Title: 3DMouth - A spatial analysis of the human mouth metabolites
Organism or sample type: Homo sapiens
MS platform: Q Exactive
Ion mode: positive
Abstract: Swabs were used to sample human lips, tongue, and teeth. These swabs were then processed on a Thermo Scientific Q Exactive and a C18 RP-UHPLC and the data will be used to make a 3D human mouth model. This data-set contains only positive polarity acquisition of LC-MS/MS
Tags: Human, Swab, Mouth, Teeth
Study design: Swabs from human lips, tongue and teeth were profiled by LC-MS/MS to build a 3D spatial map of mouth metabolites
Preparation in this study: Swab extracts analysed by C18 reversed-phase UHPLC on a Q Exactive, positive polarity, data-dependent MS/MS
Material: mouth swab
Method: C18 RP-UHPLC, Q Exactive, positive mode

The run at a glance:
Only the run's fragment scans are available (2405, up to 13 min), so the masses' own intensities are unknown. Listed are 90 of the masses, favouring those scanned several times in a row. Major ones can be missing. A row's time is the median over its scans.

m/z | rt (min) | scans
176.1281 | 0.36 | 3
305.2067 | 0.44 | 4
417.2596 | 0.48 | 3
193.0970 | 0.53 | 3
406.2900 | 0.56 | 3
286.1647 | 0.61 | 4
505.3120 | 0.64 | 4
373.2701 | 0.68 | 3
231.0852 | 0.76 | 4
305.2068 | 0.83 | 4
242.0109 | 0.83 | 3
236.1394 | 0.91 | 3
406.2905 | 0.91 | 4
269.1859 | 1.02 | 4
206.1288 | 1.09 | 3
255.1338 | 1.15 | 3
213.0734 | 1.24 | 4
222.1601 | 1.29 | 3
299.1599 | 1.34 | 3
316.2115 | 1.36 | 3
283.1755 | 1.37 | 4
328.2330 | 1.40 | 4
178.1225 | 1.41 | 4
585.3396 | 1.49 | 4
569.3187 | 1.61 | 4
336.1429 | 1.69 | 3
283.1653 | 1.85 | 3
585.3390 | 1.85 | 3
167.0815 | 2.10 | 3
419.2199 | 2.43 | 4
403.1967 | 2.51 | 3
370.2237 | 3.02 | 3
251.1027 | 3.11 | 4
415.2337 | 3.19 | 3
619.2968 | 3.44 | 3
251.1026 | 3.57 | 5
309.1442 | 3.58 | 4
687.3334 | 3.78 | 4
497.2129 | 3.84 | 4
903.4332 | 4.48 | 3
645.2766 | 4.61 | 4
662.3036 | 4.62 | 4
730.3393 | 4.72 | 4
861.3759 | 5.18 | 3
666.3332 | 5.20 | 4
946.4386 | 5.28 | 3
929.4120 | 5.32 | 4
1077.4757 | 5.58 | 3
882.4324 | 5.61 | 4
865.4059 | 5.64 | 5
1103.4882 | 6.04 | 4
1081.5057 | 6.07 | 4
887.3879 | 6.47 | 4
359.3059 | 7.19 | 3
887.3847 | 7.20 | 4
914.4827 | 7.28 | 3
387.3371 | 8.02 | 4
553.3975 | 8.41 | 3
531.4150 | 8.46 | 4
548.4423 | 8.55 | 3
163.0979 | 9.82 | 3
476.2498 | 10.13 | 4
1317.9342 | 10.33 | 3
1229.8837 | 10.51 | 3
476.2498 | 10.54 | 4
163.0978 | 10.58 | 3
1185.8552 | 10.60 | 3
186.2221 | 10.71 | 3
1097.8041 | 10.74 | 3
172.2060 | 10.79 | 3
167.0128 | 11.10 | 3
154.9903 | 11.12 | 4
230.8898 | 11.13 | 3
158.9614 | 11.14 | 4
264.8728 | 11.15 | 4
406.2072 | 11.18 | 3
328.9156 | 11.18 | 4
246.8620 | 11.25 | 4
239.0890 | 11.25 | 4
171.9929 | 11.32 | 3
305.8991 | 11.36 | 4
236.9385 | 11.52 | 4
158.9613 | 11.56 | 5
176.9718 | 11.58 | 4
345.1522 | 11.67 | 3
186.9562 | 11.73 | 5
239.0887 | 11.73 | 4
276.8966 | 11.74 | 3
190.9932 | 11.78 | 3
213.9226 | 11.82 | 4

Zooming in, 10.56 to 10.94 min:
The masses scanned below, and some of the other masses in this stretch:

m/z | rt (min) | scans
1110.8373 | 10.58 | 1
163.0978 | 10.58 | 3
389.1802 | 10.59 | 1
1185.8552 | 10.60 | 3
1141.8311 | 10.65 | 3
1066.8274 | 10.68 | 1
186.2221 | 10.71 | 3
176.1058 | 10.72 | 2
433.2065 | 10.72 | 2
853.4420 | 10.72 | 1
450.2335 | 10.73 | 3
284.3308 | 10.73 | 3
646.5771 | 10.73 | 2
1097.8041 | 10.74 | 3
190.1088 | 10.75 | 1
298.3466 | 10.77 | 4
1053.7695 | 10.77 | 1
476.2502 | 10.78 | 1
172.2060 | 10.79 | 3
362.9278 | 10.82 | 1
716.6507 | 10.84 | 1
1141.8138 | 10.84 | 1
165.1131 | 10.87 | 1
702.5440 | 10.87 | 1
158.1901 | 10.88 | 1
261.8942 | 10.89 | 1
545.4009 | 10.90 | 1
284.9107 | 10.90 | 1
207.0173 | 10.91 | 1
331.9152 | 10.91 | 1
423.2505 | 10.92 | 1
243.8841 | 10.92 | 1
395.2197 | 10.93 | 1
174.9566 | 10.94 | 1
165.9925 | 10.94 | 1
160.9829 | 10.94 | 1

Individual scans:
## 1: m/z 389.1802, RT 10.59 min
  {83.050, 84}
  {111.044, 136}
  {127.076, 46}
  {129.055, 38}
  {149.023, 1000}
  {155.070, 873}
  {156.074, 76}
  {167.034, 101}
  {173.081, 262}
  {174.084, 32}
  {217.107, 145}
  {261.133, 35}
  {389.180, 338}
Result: [M+H]+ of C18H28O9; best candidate, uncertain: 1,4,7,14,17-pentaoxacyclotricosane-8,13,18,23-tetrone, O=C1CCCCC(=O)OCCOC(=O)CCCCC(=O)OCCOCCO1.
Peaks:
83.050: C5H7O+
111.044: C6H7O2+
127.076: C7H11O2+
149.023: C8H5O3+
167.034: C8H7O4+
217.107: C10H17O5+ (loss of C8H12O4)
389.180: precursor
Ranked candidates for C18H28O9 [M+H]+:
1,4,7,14,17-pentaoxacyclotricosane-8,13,18,23-tetrone, O=C1CCCCC(=O)OCCOC(=O)CCCCC(=O)OCCOCCO1 65%
not listed 35%

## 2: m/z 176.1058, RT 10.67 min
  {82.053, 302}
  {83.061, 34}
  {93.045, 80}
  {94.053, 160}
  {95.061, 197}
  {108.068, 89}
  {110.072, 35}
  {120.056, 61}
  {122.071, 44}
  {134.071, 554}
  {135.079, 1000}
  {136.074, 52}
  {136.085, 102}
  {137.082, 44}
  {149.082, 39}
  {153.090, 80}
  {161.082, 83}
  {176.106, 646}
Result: Best ion formula, uncertain: C11H14NO+. A better scan would help confirm this.
Peaks:
135.079: C9H11O+ (loss of C2H3N)
176.106: precursor

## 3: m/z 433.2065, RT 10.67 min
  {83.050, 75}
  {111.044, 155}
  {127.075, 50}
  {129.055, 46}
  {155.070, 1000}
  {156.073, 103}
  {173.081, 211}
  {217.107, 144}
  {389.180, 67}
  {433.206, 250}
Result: [M+H]+ of C20H32O10; best candidate, uncertain: 1,4,7,14,17,20-hexaoxacyclohexacosane-8,13,21,26-tetrone, O=C1CCCCC(=O)OCCOCCOC(=O)CCCCC(=O)OCCOCCO1. Likely class: Carboxylic acids and derivatives.
Peaks:
83.050: C5H7O+
111.044: C6H7O2+
127.075: C7H11O2+
129.055: C6H9O3+
217.107: C10H17O5+
389.180: C18H29O9+ (loss of C2H4O)
433.206: precursor
Ranked candidates for C20H32O10 [M+H]+:
1,4,7,14,17,20-hexaoxacyclohexacosane-8,13,21,26-tetrone, O=C1CCCCC(=O)OCCOCCOC(=O)CCCCC(=O)OCCOCCO1 67%
not listed 33%

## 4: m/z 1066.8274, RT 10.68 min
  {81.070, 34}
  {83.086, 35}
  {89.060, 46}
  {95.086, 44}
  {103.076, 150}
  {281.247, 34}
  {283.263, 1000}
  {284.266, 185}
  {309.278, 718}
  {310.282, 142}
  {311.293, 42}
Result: C58H116NO15+; most likely C58H112O15 as [M+NH4]+. No structure assigned.
Peaks:
95.086: C7H11+
103.076: C5H11O2+
283.263: C18H35O2+
309.278: C20H37O2+
311.293: C20H39O2+
Ranked candidates for C58H112O15 [M+NH4]+:
CCCCCCCCC=CCCCCCCCC(=O)OCCOCCOCCOCCOCCOCCOCCOCCOCCOCCOCCOCCOC(=O)CCCCCCCCCCCCCCC (in silico) 18%
not listed 82%

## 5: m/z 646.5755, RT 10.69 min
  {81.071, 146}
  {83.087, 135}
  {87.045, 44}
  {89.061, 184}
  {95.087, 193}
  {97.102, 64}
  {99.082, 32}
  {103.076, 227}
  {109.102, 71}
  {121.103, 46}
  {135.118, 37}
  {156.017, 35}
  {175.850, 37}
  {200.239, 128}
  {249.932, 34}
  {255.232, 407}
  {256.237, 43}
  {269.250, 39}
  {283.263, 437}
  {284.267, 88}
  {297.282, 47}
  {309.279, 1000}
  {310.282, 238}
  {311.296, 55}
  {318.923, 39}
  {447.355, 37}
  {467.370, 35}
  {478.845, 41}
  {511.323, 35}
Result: Likely inorganic or metal-containing ion. A better scan would help confirm this.

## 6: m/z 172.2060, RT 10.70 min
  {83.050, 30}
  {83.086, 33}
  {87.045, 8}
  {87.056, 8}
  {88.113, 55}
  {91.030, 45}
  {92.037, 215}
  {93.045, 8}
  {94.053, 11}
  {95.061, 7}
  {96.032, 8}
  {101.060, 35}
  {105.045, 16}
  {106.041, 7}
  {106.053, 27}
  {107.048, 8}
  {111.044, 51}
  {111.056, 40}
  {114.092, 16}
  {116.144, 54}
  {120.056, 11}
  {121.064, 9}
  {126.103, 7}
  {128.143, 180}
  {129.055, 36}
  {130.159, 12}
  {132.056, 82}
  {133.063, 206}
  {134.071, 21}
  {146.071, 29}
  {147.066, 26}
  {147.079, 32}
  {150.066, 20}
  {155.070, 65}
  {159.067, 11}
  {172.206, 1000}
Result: Best ion formula, uncertain: C11H26N+. A better scan would help confirm this.

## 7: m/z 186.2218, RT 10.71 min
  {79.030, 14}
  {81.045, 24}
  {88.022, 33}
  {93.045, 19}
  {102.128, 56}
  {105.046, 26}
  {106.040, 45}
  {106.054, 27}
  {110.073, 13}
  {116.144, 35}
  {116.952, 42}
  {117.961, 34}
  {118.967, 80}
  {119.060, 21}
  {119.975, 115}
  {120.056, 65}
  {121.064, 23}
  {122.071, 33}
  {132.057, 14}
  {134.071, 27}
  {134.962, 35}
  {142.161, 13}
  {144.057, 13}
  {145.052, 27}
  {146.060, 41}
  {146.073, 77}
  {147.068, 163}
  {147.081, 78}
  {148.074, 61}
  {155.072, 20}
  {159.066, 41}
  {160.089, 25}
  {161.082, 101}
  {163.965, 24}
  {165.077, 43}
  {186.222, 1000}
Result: Best ion formula, uncertain: C12H28N+. Possibly formed in the source.

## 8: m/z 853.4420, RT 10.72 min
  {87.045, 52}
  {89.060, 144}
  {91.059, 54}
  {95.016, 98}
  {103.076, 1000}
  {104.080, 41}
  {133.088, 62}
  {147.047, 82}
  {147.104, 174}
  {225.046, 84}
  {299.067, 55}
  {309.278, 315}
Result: Low-mass fragments fit 89.060 C4H9O2+, 87.045 C4H7O2+. No confident formula. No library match.

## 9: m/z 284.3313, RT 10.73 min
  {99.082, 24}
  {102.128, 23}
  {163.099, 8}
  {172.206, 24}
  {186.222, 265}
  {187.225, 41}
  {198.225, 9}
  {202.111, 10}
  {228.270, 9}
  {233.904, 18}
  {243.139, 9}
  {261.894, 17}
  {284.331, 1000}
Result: Best ion formula, uncertain: C19H42N+. A better scan would help confirm this.
Peaks:
102.128: C6H16N+ (loss of C13H26)
172.206: C11H26N+ (loss of C8H16)
186.222: C12H28N+ (loss of C7H14)
284.331: precursor

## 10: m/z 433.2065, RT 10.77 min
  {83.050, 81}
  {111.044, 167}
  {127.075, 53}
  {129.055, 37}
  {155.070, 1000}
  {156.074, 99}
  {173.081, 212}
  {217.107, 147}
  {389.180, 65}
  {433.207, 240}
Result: [M+H]+ of C20H32O10; best candidate, uncertain: 1,4,7,14,17,20-hexaoxacyclohexacosane-8,13,21,26-tetrone, O=C1CCCCC(=O)OCCOCCOC(=O)CCCCC(=O)OCCOCCO1. Likely class: Carboxylic acids and derivatives.
Peaks:
83.050: C5H7O+
111.044: C6H7O2+
127.075: C7H11O2+
217.107: C10H17O5+
389.180: C18H29O9+ (loss of C2H4O)
433.207: precursor
Ranked candidates for C20H32O10 [M+H]+:
1,4,7,14,17,20-hexaoxacyclohexacosane-8,13,21,26-tetrone, O=C1CCCCC(=O)OCCOCCOC(=O)CCCCC(=O)OCCOCCO1 67%
not listed 33%

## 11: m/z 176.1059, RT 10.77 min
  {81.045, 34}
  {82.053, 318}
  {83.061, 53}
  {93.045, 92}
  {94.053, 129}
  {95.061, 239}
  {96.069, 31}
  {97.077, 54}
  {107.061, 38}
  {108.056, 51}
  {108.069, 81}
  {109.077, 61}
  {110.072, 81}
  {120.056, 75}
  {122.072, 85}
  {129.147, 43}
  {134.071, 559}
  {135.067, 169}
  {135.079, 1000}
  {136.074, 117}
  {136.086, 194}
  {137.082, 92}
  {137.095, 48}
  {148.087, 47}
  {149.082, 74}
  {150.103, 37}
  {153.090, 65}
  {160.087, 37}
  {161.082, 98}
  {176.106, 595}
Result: Best ion formula, uncertain: C11H14NO+. A better scan would help confirm this.
Peaks:
135.079: C9H11O+ (loss of C2H3N)
137.095: C9H13O+ (loss of C2HN)
176.106: precursor

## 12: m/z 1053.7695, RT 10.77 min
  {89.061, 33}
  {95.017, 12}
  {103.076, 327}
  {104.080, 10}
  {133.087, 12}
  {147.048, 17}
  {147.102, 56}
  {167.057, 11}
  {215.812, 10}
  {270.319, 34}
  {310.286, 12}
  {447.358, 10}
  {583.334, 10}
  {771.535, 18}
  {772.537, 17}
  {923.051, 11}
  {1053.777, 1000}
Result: C58H110NaO14+; most likely C58H110O14 as [M+Na]+. No structure assigned. This ion alone may not settle the call.
Peaks:
103.076: C5H11O2+
147.102: C7H15O3+
771.535: C42H75O12+
1053.777: precursor

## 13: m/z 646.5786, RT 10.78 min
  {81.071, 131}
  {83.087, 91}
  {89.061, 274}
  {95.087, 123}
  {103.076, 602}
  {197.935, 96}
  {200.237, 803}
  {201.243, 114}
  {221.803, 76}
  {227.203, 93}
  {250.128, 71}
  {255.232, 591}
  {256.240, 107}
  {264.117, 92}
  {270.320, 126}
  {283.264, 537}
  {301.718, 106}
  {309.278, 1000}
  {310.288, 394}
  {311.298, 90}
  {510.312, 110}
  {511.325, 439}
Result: Likely inorganic or metal-containing ion. A better scan would help confirm this.

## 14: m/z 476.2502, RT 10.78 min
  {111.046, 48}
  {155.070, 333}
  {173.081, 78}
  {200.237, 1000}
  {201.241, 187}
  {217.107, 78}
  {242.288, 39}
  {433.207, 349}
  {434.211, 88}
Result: Best ion formula, uncertain: C22H38NO10+. This ion alone may not settle the call.
Peaks:
111.046: C6H7O2+
200.237: C13H30N+
217.107: C10H17O5+
433.207: C20H33O10+ (loss of C2H5N)

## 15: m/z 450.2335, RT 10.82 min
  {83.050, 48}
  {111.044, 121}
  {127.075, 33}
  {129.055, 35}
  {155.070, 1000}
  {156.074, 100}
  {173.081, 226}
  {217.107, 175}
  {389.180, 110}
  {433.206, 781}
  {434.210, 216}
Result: Likely 1,4,7,14,17,20-hexaoxacyclohexacosane-8,13,21,26-tetrone, O=C1CCCCC(=O)OCCOCCOC(=O)CCCCC(=O)OCCOCCO1 (C20H32O10, [M+NH4]+). Likely class: Carboxylic acids and derivatives.
Peaks:
83.050: C5H7O+
111.044: C6H7O2+
217.107: C10H17O5+
389.180: C18H29O9+ (loss of C2H7NO)
433.206: C20H33O10+ (loss of NH3)
Ranked candidates for C20H32O10 [M+NH4]+:
1,4,7,14,17,20-hexaoxacyclohexacosane-8,13,21,26-tetrone, O=C1CCCCC(=O)OCCOCCOC(=O)CCCCC(=O)OCCOCCO1 74%
not listed 26%

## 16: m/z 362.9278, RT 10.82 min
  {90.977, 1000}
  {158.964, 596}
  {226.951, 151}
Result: Likely salt cluster ion.

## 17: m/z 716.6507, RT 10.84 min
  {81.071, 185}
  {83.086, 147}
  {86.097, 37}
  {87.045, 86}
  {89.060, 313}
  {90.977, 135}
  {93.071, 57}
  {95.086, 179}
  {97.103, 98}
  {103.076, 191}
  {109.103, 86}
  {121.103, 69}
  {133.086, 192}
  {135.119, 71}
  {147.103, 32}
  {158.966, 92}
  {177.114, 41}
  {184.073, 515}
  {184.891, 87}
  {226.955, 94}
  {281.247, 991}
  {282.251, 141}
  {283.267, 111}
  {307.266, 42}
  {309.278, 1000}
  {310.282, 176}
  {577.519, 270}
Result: Low-mass fragments fit 135.119 C10H15+, 121.103 C9H13+, 109.103 C8H13+, 97.103 C7H13+, 93.071 C7H9+, 89.060 C4H9O2+, 87.045 C4H7O2+, 83.086 C6H11+. No confident formula. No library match.

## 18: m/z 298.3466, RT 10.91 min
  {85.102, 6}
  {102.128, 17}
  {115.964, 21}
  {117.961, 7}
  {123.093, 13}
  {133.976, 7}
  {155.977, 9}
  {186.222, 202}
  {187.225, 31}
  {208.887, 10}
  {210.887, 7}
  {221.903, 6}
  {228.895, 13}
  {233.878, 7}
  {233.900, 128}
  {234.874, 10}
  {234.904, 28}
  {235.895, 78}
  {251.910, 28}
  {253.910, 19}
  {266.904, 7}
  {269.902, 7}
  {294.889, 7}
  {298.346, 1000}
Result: Best ion formula, uncertain: C20H44N+.

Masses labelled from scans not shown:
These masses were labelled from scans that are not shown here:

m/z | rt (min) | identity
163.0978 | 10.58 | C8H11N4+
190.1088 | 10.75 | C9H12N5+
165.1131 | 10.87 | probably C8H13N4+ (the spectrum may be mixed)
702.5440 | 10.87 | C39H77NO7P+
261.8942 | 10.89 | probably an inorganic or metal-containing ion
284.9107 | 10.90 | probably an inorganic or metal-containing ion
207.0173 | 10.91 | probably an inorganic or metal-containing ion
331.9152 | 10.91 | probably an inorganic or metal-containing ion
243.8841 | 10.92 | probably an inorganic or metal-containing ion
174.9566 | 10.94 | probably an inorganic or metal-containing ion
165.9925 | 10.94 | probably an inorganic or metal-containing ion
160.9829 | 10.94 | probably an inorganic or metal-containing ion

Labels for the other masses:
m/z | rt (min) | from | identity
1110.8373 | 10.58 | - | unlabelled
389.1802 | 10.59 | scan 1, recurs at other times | tentatively 1,4,7,14,17-pentaoxacyclotricosane-8,13,18,23-tetrone, C18H28O9 [M+H]+, usually a lab contaminant (perhaps background, or a peak's tail)
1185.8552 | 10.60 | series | likely an ethoxylated polymer, one of a series 44.026 Da apart in neutral mass
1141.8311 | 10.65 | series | likely an ethoxylated polymer, one of a series 44.026 Da apart in neutral mass
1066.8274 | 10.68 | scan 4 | probably C58H112O15 [M+NH4]+
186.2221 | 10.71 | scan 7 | tentatively C12H28N+
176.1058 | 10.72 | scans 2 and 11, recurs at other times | tentatively C11H14NO+ (perhaps background, or a peak's tail)
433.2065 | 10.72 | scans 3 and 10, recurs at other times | tentatively 1,4,7,14,17,20-hexaoxacyclohexacosane-8,13,21,26-tetrone, C20H32O10 [M+H]+, usually a lab contaminant (perhaps background, or a peak's tail)
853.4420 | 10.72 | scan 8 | unlabelled
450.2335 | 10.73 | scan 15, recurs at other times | likely 1,4,7,14,17,20-hexaoxacyclohexacosane-8,13,21,26-tetrone, C20H32O10 [M+NH4]+, usually a lab contaminant (perhaps background, or a peak's tail)
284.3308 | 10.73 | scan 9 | tentatively C19H42N+
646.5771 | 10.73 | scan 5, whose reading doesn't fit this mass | unlabelled
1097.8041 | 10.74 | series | likely an ethoxylated polymer, one of a series 44.026 Da apart in neutral mass
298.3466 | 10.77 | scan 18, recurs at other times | tentatively C20H44N+ (perhaps background, or a peak's tail)
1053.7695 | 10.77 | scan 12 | probably C58H110O14 [M+Na]+, in a PEG-type series, so probably a contaminant
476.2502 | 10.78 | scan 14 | tentatively C22H38NO10+
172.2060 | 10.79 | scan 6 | tentatively C11H26N+
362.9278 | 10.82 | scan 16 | probably a salt cluster ion
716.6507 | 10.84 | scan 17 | unlabelled
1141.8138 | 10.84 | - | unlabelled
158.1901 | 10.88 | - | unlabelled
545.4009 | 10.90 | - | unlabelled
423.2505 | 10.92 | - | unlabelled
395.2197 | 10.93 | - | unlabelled